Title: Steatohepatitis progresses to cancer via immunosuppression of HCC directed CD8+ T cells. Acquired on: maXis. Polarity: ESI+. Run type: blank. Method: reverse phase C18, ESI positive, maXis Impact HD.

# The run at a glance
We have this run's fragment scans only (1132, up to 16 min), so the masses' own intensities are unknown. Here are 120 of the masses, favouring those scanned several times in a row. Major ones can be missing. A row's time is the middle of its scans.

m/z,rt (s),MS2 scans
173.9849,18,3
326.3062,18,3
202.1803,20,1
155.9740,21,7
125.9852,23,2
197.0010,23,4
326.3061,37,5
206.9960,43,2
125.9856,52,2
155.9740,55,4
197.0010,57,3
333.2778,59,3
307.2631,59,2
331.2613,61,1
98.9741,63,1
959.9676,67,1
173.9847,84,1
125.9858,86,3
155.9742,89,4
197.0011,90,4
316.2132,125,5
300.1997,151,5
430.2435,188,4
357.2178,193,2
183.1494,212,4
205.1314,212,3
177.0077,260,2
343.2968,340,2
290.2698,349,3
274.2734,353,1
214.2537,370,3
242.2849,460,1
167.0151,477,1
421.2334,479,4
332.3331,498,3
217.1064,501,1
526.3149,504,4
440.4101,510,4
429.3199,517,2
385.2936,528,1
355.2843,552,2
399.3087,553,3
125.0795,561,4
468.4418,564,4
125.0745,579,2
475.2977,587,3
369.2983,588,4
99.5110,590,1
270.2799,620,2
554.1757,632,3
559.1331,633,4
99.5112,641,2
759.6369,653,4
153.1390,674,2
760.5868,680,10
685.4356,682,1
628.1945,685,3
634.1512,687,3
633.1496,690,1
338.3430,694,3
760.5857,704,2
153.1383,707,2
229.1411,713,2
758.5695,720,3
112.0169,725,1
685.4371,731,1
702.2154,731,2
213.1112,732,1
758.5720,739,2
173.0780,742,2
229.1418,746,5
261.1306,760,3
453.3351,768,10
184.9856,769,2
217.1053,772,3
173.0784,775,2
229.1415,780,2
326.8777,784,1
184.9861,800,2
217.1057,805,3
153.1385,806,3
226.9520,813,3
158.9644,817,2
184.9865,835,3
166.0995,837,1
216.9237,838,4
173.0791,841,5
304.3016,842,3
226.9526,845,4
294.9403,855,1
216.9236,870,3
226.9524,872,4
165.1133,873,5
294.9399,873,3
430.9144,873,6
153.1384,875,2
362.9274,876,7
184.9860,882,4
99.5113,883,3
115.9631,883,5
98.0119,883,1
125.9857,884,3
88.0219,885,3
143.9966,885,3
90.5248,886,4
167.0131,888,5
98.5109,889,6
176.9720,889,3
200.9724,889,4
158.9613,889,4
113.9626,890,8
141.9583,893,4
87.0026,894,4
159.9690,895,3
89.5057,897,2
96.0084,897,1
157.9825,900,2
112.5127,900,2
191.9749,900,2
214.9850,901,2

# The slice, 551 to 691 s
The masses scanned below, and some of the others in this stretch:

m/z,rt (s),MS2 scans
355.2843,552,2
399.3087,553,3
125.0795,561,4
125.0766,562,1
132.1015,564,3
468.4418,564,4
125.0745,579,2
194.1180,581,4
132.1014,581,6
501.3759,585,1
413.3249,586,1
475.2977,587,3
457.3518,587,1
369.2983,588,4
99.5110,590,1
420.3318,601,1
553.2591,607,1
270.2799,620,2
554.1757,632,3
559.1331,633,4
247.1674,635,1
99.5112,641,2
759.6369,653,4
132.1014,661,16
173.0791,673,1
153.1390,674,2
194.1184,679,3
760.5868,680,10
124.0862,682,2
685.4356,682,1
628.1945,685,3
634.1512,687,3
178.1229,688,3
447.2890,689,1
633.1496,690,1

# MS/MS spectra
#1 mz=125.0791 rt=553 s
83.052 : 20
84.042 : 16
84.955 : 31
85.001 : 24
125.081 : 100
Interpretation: Reads as inorganic or metal-containing ion. A better scan would help confirm this.

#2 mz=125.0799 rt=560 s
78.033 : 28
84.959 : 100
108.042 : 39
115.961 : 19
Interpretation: Reads as inorganic or metal-containing ion. A better scan would help confirm this.

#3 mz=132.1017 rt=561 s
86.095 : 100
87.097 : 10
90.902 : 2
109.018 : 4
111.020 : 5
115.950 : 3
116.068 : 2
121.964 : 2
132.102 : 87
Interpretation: Tentatively Leucine, CC(C)CC(N)C(=O)O or a related isomer (C6H13NO2, [M+H]+). Class: Carboxylic acids and derivatives. A better scan would help confirm this.
Annotated peaks: 86.095 C5H12N+ loss of CH2O2; 132.102 C6H14NO2+ (precursor)

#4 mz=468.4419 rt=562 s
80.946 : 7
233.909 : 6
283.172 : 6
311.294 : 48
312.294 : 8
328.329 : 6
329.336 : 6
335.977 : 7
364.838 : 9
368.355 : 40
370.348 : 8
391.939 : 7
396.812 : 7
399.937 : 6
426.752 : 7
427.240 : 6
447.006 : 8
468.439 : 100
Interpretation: Tentative composition C29H58NO3+.

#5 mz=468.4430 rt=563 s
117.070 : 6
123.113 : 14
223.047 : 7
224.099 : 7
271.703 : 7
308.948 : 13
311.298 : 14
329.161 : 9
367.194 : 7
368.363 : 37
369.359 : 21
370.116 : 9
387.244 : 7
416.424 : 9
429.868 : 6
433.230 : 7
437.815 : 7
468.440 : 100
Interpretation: Tentative composition C29H58NO3+. A better scan would help confirm this.

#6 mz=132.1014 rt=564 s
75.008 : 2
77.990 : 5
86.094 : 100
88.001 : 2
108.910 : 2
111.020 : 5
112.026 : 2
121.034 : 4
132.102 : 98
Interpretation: The ion is C6H14NO2+. A better scan would help confirm this.

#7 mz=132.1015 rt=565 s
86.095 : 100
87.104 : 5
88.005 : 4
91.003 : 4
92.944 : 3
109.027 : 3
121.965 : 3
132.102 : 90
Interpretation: Tentatively Leucine, CC(C)CC(N)C(=O)O or a related isomer (C6H13NO2, [M+H]+). Class: Carboxylic acids and derivatives.
Annotated peaks: 86.095 C5H12N+ loss of CH2O2; 132.102 C6H14NO2+ (precursor)

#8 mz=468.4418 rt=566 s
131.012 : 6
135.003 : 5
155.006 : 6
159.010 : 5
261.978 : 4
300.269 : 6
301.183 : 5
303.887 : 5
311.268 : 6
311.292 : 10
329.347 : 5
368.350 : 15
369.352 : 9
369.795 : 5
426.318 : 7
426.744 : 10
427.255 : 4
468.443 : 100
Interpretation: Tentative composition C29H58NO3+.

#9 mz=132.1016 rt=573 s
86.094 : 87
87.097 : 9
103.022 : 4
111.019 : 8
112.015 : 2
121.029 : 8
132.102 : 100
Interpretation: The ion is C6H14NO2+. A better scan would help confirm this.

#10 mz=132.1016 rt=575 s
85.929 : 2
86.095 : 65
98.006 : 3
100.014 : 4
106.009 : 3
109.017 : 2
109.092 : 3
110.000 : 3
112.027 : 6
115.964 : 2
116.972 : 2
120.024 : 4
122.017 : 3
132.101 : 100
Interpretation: Tentatively Leucine, CC(C)CC(N)C(=O)O or a related isomer (C6H13NO2, [M+H]+). Class: Carboxylic acids and derivatives. A better scan would help confirm this.
Annotated peaks: 86.095 C5H12N+ loss of CH2O2; 132.101 C6H14NO2+ (precursor)

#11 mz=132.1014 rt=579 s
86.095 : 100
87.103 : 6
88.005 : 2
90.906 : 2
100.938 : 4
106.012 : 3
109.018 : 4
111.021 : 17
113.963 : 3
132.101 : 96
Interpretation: Tentatively Leucine, CC(C)CC(N)C(=O)O or a related isomer (C6H13NO2, [M+H]+). Class: Carboxylic acids and derivatives. A better scan would help confirm this.
Annotated peaks: 86.095 C5H12N+ loss of CH2O2; 132.101 C6H14NO2+ (precursor)

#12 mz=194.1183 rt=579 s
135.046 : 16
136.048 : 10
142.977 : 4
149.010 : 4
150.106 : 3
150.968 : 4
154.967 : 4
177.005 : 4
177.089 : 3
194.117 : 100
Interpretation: The ion is C11H16NO2+. A better scan would help confirm this.

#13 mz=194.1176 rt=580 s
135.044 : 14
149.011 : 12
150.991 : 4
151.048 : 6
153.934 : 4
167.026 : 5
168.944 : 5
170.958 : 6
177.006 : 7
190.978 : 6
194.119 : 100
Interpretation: Tentative composition C11H16NO2+.

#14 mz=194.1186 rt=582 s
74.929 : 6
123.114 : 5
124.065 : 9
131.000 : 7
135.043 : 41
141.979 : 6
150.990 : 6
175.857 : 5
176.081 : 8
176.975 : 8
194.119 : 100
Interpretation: Tentative composition C11H16NO2+. A better scan would help confirm this.

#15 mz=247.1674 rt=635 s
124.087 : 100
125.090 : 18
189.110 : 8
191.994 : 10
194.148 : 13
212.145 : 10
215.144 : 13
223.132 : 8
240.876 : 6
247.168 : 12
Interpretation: Tentative composition C12H19N6+. Another ion of the same compound would help confirm this.
Annotated peaks: 124.087 C6H10N3+ loss of C6H9N3; 247.168 C12H19N6+ (precursor)

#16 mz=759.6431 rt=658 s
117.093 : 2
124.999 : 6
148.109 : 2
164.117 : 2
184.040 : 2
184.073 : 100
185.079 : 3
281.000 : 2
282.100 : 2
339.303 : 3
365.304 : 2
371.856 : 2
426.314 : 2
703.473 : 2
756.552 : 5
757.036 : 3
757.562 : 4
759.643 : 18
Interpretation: [M+H]+ of SM 38:1;O2, C43H87N2O6P.
Annotated peaks: 184.073 C5H15NO4P+; 759.643 C43H88N2O6P+ (precursor)

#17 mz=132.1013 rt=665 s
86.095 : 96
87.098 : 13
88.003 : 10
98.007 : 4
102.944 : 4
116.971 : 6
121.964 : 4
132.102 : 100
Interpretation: Ion C6H14NO2+, likely [M+H]+ of C6H13NO2; structure open. Class: Carboxylic acids and derivatives. A better scan would help confirm this.
Annotated peaks: 86.095 C5H12N+ loss of CH2O2; 132.102 C6H14NO2+ (precursor)
Candidates for C6H13NO2 [M+H]+, with the chance of each: 27% Isoleucine, CCC(C)C(N)C(=O)O; 4% Leucine, CC(C)CC(N)C(=O)O; 69% something else

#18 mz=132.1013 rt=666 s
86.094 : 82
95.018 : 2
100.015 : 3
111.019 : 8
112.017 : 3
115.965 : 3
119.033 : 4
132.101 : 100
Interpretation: The ion is C6H14NO2+. A better scan would help confirm this.

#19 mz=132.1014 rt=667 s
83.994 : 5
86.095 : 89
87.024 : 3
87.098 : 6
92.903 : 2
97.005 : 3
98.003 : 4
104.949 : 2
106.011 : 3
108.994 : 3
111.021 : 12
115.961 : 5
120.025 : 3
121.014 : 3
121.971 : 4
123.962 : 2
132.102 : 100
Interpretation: Ion C6H14NO2+, likely [M+H]+ of C6H13NO2; structure open. Class: Carboxylic acids and derivatives. A better scan would help confirm this.
Annotated peaks: 86.095 C5H12N+ loss of CH2O2; 132.102 C6H14NO2+ (precursor)
Candidates for C6H13NO2 [M+H]+, with the chance of each: 16% Leucine, CC(C)CC(N)C(=O)O; 3% Isoleucine, CCC(C)C(N)C(=O)O; 81% something else

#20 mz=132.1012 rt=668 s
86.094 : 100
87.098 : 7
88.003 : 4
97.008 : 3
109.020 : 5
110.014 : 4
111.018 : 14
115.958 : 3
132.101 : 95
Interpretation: The ion is C6H14NO2+. A better scan would help confirm this.

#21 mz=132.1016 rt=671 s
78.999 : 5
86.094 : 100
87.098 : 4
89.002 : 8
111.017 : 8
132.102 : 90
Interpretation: The ion is C6H14NO2+. A better scan would help confirm this.

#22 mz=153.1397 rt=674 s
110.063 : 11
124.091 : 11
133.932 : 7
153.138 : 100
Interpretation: Tentative composition C9H17N2+. A better scan would help confirm this.

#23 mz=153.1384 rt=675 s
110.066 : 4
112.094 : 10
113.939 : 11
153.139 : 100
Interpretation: Tentative composition C9H17N2+. A better scan would help confirm this.

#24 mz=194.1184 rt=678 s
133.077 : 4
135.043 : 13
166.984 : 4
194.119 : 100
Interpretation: Tentative composition C11H16NO2+.
Annotated peaks: 135.043 C8H7O2+ loss of C3H9N; 194.119 C11H16NO2+ (precursor)

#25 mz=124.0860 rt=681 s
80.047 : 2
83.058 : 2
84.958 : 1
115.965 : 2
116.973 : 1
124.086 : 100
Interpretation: The ion is C6H10N3+. A better scan would help confirm this.

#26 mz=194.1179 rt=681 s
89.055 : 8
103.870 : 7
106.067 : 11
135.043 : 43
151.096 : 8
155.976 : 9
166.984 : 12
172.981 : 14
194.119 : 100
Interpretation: Tentative composition C11H16NO2+.

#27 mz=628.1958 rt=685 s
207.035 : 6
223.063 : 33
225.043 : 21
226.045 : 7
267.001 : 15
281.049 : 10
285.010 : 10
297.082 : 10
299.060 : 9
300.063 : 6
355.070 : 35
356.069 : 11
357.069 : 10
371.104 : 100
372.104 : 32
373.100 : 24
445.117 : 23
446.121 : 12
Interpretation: Reads as siloxane background ion.

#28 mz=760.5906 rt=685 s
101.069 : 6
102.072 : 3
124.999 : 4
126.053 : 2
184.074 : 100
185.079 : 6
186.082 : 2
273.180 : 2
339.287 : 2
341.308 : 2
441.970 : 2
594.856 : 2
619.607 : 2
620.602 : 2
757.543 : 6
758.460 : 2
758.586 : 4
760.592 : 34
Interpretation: Ion C42H83NO8P+, likely [M+H]+ of C42H82NO8P; structure open. Class: Glycerophospholipids.
Annotated peaks: 124.999 C2H6O4P+; 760.592 C42H83NO8P+ (precursor)

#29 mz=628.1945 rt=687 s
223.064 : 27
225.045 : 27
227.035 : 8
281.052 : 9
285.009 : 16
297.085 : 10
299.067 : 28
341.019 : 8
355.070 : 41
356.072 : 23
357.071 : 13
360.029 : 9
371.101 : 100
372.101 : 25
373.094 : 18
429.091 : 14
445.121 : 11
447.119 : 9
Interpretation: Reads as siloxane background ion.

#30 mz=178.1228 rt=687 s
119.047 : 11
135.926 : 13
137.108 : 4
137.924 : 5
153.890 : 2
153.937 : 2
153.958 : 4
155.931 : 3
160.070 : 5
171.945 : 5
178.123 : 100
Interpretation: The ion is C11H16NO+. A better scan would help confirm this.

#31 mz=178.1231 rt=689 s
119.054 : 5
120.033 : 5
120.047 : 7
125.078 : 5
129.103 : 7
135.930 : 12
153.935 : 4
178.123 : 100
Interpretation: The ion is C11H16NO+. A better scan would help confirm this.

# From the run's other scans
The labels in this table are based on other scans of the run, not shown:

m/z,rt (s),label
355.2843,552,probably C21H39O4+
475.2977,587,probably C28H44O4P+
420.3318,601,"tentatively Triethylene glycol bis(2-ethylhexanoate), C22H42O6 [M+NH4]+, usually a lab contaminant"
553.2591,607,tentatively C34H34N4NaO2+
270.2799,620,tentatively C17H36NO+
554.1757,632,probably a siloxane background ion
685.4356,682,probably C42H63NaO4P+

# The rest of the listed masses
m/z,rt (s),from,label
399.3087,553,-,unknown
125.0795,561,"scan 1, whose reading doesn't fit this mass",unknown
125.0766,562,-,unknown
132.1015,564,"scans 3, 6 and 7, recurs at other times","tentatively Leucine or an isomer, C6H13NO2 [M+H]+ (perhaps background, or a peak's tail)"
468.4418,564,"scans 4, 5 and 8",tentatively C29H58NO3+
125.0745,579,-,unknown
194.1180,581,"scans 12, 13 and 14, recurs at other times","probably C11H16NO2+ (perhaps background, or a peak's tail)"
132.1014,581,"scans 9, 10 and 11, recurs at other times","tentatively Leucine or an isomer, C6H13NO2 [M+H]+ (perhaps background, or a peak's tail)"
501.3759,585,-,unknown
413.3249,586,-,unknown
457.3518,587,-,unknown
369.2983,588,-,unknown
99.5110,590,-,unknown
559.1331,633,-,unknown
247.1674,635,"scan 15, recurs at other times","tentatively C12H19N6+ (perhaps background, or a peak's tail)"
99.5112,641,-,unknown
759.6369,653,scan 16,"SM 38:1;O2, C43H87N2O6P [M+H]+"
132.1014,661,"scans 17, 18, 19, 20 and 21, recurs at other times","probably C6H13NO2 [M+H]+ (perhaps background, or a peak's tail)"
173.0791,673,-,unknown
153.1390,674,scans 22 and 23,tentatively C9H17N2+
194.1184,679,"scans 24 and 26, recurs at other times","tentatively C11H16NO2+ (perhaps background, or a peak's tail)"
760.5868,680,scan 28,probably C42H82NO8P [M+H]+
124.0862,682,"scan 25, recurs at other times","probably C6H10N3+ (perhaps background, or a peak's tail)"
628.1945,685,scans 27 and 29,probably a siloxane background ion
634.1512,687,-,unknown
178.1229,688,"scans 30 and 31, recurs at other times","probably C11H16NO+ (perhaps background, or a peak's tail)"
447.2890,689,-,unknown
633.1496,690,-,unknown